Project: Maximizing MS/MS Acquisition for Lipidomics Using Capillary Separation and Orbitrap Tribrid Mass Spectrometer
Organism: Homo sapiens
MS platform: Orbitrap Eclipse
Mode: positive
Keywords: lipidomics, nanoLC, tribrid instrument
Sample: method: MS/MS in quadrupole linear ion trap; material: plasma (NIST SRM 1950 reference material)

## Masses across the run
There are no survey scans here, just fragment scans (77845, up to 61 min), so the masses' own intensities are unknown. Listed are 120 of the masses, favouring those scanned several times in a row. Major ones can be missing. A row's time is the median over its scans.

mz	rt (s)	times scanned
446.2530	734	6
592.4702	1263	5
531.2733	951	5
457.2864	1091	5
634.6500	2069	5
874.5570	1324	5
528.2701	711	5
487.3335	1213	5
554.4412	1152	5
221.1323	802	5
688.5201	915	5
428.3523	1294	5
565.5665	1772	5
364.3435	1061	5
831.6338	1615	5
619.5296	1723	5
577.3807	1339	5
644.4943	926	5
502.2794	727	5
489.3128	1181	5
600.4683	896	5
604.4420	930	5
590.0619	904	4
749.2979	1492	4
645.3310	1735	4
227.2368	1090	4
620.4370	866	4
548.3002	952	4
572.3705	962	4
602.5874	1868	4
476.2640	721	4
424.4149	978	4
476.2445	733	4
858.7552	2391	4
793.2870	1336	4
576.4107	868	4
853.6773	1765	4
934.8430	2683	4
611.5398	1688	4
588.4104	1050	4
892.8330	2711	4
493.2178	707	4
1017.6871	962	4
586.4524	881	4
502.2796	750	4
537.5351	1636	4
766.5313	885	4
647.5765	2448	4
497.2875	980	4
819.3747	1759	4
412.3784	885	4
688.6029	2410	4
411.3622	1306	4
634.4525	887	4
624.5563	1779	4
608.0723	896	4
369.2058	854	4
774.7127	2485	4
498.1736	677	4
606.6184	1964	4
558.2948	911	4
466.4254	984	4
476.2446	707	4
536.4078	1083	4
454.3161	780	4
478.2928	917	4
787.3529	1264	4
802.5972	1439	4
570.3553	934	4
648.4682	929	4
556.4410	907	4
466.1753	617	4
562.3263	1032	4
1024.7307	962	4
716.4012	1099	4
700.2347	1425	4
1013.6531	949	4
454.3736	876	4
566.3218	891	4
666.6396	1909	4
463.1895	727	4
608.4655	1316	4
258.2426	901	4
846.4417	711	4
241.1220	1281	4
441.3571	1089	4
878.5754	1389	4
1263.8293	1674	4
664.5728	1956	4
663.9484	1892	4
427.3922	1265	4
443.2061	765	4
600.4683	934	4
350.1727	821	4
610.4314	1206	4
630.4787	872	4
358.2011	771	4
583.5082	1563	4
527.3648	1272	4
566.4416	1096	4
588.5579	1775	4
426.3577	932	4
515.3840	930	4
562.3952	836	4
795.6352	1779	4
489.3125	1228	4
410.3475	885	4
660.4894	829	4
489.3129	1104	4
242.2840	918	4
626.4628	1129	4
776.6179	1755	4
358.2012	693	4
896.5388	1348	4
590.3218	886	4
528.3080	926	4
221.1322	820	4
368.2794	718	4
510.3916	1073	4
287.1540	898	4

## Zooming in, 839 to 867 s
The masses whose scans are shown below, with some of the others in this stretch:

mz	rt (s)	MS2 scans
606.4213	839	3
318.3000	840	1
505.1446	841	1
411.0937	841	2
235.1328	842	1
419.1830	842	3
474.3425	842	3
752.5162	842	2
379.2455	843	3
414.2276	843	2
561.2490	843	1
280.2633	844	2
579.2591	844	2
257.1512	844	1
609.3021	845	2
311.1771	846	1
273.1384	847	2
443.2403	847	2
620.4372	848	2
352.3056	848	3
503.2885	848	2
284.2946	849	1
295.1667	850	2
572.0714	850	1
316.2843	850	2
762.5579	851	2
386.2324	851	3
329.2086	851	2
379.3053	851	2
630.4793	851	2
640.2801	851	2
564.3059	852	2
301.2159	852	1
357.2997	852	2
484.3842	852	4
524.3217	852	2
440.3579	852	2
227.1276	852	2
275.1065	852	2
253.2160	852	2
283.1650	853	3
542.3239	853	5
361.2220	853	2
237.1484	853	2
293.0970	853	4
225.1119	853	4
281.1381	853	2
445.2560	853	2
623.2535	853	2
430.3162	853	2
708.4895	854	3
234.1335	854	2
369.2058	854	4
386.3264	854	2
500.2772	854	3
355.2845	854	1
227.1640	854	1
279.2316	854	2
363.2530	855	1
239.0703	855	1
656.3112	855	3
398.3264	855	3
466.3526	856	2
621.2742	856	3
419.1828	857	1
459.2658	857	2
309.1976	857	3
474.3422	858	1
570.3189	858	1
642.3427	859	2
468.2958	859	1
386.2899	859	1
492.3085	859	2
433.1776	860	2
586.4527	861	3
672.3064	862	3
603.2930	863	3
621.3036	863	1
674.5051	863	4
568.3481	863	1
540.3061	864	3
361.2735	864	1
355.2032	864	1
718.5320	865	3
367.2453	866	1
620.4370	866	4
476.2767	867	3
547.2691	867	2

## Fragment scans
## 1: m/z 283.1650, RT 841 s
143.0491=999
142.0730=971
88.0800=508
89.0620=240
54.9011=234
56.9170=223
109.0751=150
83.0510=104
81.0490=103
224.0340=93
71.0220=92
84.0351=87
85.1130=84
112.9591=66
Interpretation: Best ion formula, uncertain: C14H23N2O4+. This scan alone may not settle the call.
Fragment ions: 109.0751 = C6H9N2+ (C8H14O4 lost); 143.0491 = C10H7O+
Candidates for C7H11NO2 [2M+H]+, with the chance of each: 1-morpholin-4-ylprop-2-en-1-one, C=CC(=O)N1CCOCC1: 0.24; something else: 0.76

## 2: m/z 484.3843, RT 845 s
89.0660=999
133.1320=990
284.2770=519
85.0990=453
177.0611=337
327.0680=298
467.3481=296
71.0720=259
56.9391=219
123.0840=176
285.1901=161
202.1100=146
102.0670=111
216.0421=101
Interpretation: Ion formula C24H54NO8+; adduct and structure open. This scan alone may not settle the call. Some main peaks are unassigned, so the spectrum may be mixed.

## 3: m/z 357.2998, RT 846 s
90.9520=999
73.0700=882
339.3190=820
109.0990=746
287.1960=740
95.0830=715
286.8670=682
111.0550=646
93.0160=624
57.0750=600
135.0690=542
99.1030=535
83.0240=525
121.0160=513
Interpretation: Best ion formula, uncertain: C21H41O4+. This scan alone may not settle the call.

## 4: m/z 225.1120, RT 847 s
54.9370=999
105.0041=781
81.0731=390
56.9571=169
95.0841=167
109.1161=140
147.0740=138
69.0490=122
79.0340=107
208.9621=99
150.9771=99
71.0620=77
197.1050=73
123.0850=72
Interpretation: Ion formula C12H17O4+; adduct and structure open. This scan alone may not settle the call.

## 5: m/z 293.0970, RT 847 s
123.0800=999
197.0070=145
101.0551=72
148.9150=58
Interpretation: Tentative formulas, best first: C10H17N2O8+, score 0.09. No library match.

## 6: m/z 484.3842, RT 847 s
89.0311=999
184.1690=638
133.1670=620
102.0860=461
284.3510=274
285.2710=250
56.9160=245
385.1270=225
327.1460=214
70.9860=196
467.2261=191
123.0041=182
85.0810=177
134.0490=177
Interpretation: Ion formula C24H54NO8+; adduct and structure open. This scan alone may not settle the call. Some main peaks are unassigned, so the spectrum may be mixed.

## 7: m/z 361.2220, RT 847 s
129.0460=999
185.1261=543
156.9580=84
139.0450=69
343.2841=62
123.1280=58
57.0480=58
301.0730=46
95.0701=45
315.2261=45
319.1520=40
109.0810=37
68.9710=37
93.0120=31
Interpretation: Ion formula C18H33O7+; adduct and structure open. This scan alone may not settle the call. Some main peaks are unassigned, so the spectrum may be mixed.

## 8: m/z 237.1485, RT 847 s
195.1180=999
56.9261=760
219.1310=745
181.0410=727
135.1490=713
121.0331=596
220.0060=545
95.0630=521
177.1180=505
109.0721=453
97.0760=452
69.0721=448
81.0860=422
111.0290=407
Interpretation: Formula: undetermined. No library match.

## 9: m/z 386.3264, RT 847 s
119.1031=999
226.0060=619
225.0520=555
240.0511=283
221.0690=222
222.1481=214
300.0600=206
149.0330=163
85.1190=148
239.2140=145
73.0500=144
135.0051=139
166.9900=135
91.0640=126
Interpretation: Best ion formula, uncertain: C22H44NO4+. Some main peaks are unassigned, so the spectrum may be mixed.

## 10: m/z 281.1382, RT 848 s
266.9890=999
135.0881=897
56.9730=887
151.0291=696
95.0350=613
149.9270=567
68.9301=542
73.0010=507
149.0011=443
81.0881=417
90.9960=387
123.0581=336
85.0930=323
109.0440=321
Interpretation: Formula: undetermined. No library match.

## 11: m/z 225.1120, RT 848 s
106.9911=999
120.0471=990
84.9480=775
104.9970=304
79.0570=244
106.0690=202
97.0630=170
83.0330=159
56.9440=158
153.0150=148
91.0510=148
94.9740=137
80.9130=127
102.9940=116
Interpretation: Ion formula C12H17O4+; adduct and structure open. This scan alone may not settle the call. Some main peaks are unassigned, so the spectrum may be mixed.

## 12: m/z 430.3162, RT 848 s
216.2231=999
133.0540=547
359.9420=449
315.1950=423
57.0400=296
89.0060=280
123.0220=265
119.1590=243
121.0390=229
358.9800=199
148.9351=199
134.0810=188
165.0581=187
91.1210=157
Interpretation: Best ion formula, uncertain: C23H44NO6+. This scan alone may not settle the call. Some main peaks are unassigned, so the spectrum may be mixed.

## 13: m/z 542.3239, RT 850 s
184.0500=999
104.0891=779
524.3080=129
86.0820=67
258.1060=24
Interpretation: Best ion formula, uncertain: C28H49NO7P+. This scan alone may not settle the call.

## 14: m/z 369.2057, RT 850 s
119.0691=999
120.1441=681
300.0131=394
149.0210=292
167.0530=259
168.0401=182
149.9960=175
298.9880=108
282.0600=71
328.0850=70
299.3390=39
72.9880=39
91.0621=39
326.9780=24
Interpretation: Best ion formula, uncertain: C23H29O4+. Some main peaks are unassigned, so the spectrum may be mixed.

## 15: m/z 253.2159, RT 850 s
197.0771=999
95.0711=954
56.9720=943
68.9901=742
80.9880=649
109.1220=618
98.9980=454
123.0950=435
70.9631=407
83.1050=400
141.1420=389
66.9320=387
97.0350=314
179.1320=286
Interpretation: Formula: undetermined. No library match.

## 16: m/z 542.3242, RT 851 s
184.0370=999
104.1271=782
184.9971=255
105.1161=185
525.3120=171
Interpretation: Best ion formula, uncertain: C28H49NO7P+. This scan alone may not settle the call.

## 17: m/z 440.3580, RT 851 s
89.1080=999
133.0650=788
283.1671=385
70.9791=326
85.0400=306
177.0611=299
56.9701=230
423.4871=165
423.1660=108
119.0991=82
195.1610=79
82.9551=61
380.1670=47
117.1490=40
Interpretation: Ion formula C22H50NO7+; adduct and structure open. This scan alone may not settle the call. Some main peaks are unassigned, so the spectrum may be mixed.

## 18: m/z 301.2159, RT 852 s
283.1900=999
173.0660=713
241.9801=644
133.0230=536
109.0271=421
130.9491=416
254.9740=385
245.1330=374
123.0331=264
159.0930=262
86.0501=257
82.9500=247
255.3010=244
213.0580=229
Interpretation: Formula: undetermined. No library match.

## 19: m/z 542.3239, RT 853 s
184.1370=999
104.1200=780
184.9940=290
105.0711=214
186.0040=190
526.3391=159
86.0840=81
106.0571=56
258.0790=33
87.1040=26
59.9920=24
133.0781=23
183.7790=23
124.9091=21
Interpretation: Ion formula C28H49NO7P+; adduct and structure open. This scan alone may not settle the call.

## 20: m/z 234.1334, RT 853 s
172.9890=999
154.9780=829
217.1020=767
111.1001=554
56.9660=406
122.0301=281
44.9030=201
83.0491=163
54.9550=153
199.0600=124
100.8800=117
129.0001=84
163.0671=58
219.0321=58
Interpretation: Best ion formula, uncertain: C10H20NO5+. This scan alone may not settle the call. Some main peaks are unassigned, so the spectrum may be mixed.

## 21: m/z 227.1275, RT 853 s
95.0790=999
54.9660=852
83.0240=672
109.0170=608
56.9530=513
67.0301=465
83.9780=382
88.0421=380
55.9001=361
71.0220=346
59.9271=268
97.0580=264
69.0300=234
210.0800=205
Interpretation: Ion formula C12H19O4+; adduct and structure open. This scan alone may not settle the call. Some main peaks are unassigned, so the spectrum may be mixed.

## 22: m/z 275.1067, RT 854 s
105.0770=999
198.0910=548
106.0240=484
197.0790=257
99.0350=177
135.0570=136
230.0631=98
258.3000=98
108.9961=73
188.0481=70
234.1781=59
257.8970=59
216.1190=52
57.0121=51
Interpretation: Ion formula C19H15O2+; adduct and structure open. This scan alone may not settle the call. Some main peaks are unassigned, so the spectrum may be mixed.

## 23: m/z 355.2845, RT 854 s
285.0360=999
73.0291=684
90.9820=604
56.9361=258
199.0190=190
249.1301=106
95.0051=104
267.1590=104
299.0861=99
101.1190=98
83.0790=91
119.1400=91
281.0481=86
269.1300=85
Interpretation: Best ion formula, uncertain: C21H39O4+. Some main peaks are unassigned, so the spectrum may be mixed.

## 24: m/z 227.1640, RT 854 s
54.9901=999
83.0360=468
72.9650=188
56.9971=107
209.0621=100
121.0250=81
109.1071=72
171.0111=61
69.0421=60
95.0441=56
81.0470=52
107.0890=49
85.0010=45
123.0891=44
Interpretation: Best ion formula, uncertain: C13H23O3+. The call may need more than this one scan. Some main peaks are unassigned, so the spectrum may be mixed.

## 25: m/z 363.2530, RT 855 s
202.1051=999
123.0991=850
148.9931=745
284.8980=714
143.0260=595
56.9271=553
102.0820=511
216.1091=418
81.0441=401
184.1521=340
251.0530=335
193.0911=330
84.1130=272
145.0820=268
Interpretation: Best ion formula, uncertain: C22H35O4+. This scan alone may not settle the call. Some main peaks are unassigned, so the spectrum may be mixed.

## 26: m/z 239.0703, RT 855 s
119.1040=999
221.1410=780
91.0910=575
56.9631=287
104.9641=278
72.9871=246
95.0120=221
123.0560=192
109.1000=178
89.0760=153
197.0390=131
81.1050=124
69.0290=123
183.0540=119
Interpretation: Formula: undetermined. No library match.

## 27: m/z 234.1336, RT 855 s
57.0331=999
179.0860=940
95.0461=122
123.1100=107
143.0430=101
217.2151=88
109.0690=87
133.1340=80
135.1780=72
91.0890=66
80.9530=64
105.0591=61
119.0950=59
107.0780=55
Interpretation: Ion formula C10H20NO5+; adduct and structure open. Some main peaks are unassigned, so the spectrum may be mixed.

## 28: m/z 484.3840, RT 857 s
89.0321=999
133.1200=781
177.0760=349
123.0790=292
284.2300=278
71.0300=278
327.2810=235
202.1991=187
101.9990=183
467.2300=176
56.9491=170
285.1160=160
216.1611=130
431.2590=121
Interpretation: Best ion formula, uncertain: C24H54NO8+. This scan alone may not settle the call. Some main peaks are unassigned, so the spectrum may be mixed.

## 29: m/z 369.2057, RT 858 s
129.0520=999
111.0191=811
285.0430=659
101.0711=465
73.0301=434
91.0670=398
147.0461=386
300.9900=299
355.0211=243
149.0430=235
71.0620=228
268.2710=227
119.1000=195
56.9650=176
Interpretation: Formula: undetermined. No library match.

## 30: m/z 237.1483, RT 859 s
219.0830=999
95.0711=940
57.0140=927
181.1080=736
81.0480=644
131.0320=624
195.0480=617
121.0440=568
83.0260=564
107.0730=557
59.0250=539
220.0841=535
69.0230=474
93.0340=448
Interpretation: Formula: undetermined. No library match.

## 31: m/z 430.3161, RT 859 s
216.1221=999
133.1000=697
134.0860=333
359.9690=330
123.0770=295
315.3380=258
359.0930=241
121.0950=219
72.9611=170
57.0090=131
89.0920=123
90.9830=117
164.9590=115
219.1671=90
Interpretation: Best ion formula, uncertain: C23H44NO6+.

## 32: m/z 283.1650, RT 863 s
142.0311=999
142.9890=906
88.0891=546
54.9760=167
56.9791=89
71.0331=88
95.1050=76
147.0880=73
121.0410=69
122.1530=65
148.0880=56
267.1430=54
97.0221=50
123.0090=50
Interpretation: Best ion formula, uncertain: C14H23N2O4+. This scan alone may not settle the call. Some main peaks are unassigned, so the spectrum may be mixed.

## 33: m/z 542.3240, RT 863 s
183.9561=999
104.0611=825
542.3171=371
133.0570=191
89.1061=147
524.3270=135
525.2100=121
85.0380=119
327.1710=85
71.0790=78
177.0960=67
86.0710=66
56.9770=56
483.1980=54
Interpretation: Ion formula C28H49NO7P+; adduct and structure open. This scan alone may not settle the call.
Fragment ions: 104.0611 = C8H8+•; 327.1710 = C17H28O4P+; 542.3171 = precursor

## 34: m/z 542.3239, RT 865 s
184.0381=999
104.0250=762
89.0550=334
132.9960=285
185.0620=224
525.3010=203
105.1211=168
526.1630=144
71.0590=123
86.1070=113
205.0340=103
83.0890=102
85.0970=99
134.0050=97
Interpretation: Best ion formula, uncertain: C28H49NO7P+.

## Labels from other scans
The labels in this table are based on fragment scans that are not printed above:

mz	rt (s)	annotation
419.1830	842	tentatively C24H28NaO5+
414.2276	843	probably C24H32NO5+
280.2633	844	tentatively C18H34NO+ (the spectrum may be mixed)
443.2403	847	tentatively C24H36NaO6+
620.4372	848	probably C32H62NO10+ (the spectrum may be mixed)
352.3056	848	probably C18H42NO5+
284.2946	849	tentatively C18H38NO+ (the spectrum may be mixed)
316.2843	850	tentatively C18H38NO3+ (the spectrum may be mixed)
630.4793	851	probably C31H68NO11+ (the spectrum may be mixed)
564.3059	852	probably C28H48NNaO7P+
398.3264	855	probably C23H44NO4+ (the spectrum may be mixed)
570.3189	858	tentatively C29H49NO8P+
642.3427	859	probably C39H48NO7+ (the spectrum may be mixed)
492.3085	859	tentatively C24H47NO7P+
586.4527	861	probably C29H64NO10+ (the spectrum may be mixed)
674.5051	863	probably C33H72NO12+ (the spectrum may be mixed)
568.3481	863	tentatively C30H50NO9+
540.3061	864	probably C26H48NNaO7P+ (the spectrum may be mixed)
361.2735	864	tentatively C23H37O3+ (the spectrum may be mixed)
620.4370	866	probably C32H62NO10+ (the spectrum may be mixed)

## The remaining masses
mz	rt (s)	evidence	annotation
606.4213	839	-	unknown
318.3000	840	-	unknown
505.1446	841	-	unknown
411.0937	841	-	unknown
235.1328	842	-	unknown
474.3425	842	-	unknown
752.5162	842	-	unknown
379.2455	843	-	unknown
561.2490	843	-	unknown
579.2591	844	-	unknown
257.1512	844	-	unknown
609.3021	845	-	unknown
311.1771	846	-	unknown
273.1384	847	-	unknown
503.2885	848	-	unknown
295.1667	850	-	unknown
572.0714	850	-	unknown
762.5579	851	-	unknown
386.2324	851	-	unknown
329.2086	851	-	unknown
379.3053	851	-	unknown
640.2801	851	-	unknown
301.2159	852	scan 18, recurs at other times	unknown (perhaps background, or a peak's tail)
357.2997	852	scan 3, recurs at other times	tentatively C21H41O4+ (perhaps background, or a peak's tail)
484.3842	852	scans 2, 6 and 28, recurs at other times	probably C24H54NO8+ (the spectrum may be mixed) (perhaps background, or a peak's tail)
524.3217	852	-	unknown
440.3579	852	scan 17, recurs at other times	probably C22H50NO7+ (the spectrum may be mixed) (perhaps background, or a peak's tail)
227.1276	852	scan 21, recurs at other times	probably C12H19O4+ (the spectrum may be mixed) (perhaps background, or a peak's tail)
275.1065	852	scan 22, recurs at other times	probably C19H15O2+ (the spectrum may be mixed) (perhaps background, or a peak's tail)
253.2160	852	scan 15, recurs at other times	unknown (perhaps background, or a peak's tail)
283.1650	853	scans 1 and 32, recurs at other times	tentatively C14H23N2O4+ (perhaps background, or a peak's tail)
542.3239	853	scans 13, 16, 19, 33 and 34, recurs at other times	tentatively C28H49NO7P+ (perhaps background, or a peak's tail)
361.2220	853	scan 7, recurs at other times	probably C18H33O7+ (the spectrum may be mixed) (perhaps background, or a peak's tail)
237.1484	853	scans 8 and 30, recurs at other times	unknown (perhaps background, or a peak's tail)
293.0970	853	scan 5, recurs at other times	unknown (perhaps background, or a peak's tail)
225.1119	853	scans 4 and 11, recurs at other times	probably C12H17O4+ (perhaps background, or a peak's tail)
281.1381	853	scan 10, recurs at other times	unknown (perhaps background, or a peak's tail)
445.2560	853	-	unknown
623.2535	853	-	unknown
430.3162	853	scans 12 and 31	tentatively C23H44NO6+ (the spectrum may be mixed)
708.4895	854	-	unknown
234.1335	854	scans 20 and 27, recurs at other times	tentatively C10H20NO5+ (the spectrum may be mixed) (perhaps background, or a peak's tail)
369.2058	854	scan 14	tentatively C23H29O4+ (the spectrum may be mixed)
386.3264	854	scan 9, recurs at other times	tentatively C22H44NO4+ (the spectrum may be mixed) (perhaps background, or a peak's tail)
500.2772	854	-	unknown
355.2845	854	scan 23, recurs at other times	tentatively C21H39O4+ (the spectrum may be mixed) (perhaps background, or a peak's tail)
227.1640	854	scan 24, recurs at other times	tentatively C13H23O3+ (the spectrum may be mixed) (perhaps background, or a peak's tail)
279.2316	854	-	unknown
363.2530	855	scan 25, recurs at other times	tentatively C22H35O4+ (the spectrum may be mixed) (perhaps background, or a peak's tail)
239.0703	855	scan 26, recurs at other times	unknown (perhaps background, or a peak's tail)
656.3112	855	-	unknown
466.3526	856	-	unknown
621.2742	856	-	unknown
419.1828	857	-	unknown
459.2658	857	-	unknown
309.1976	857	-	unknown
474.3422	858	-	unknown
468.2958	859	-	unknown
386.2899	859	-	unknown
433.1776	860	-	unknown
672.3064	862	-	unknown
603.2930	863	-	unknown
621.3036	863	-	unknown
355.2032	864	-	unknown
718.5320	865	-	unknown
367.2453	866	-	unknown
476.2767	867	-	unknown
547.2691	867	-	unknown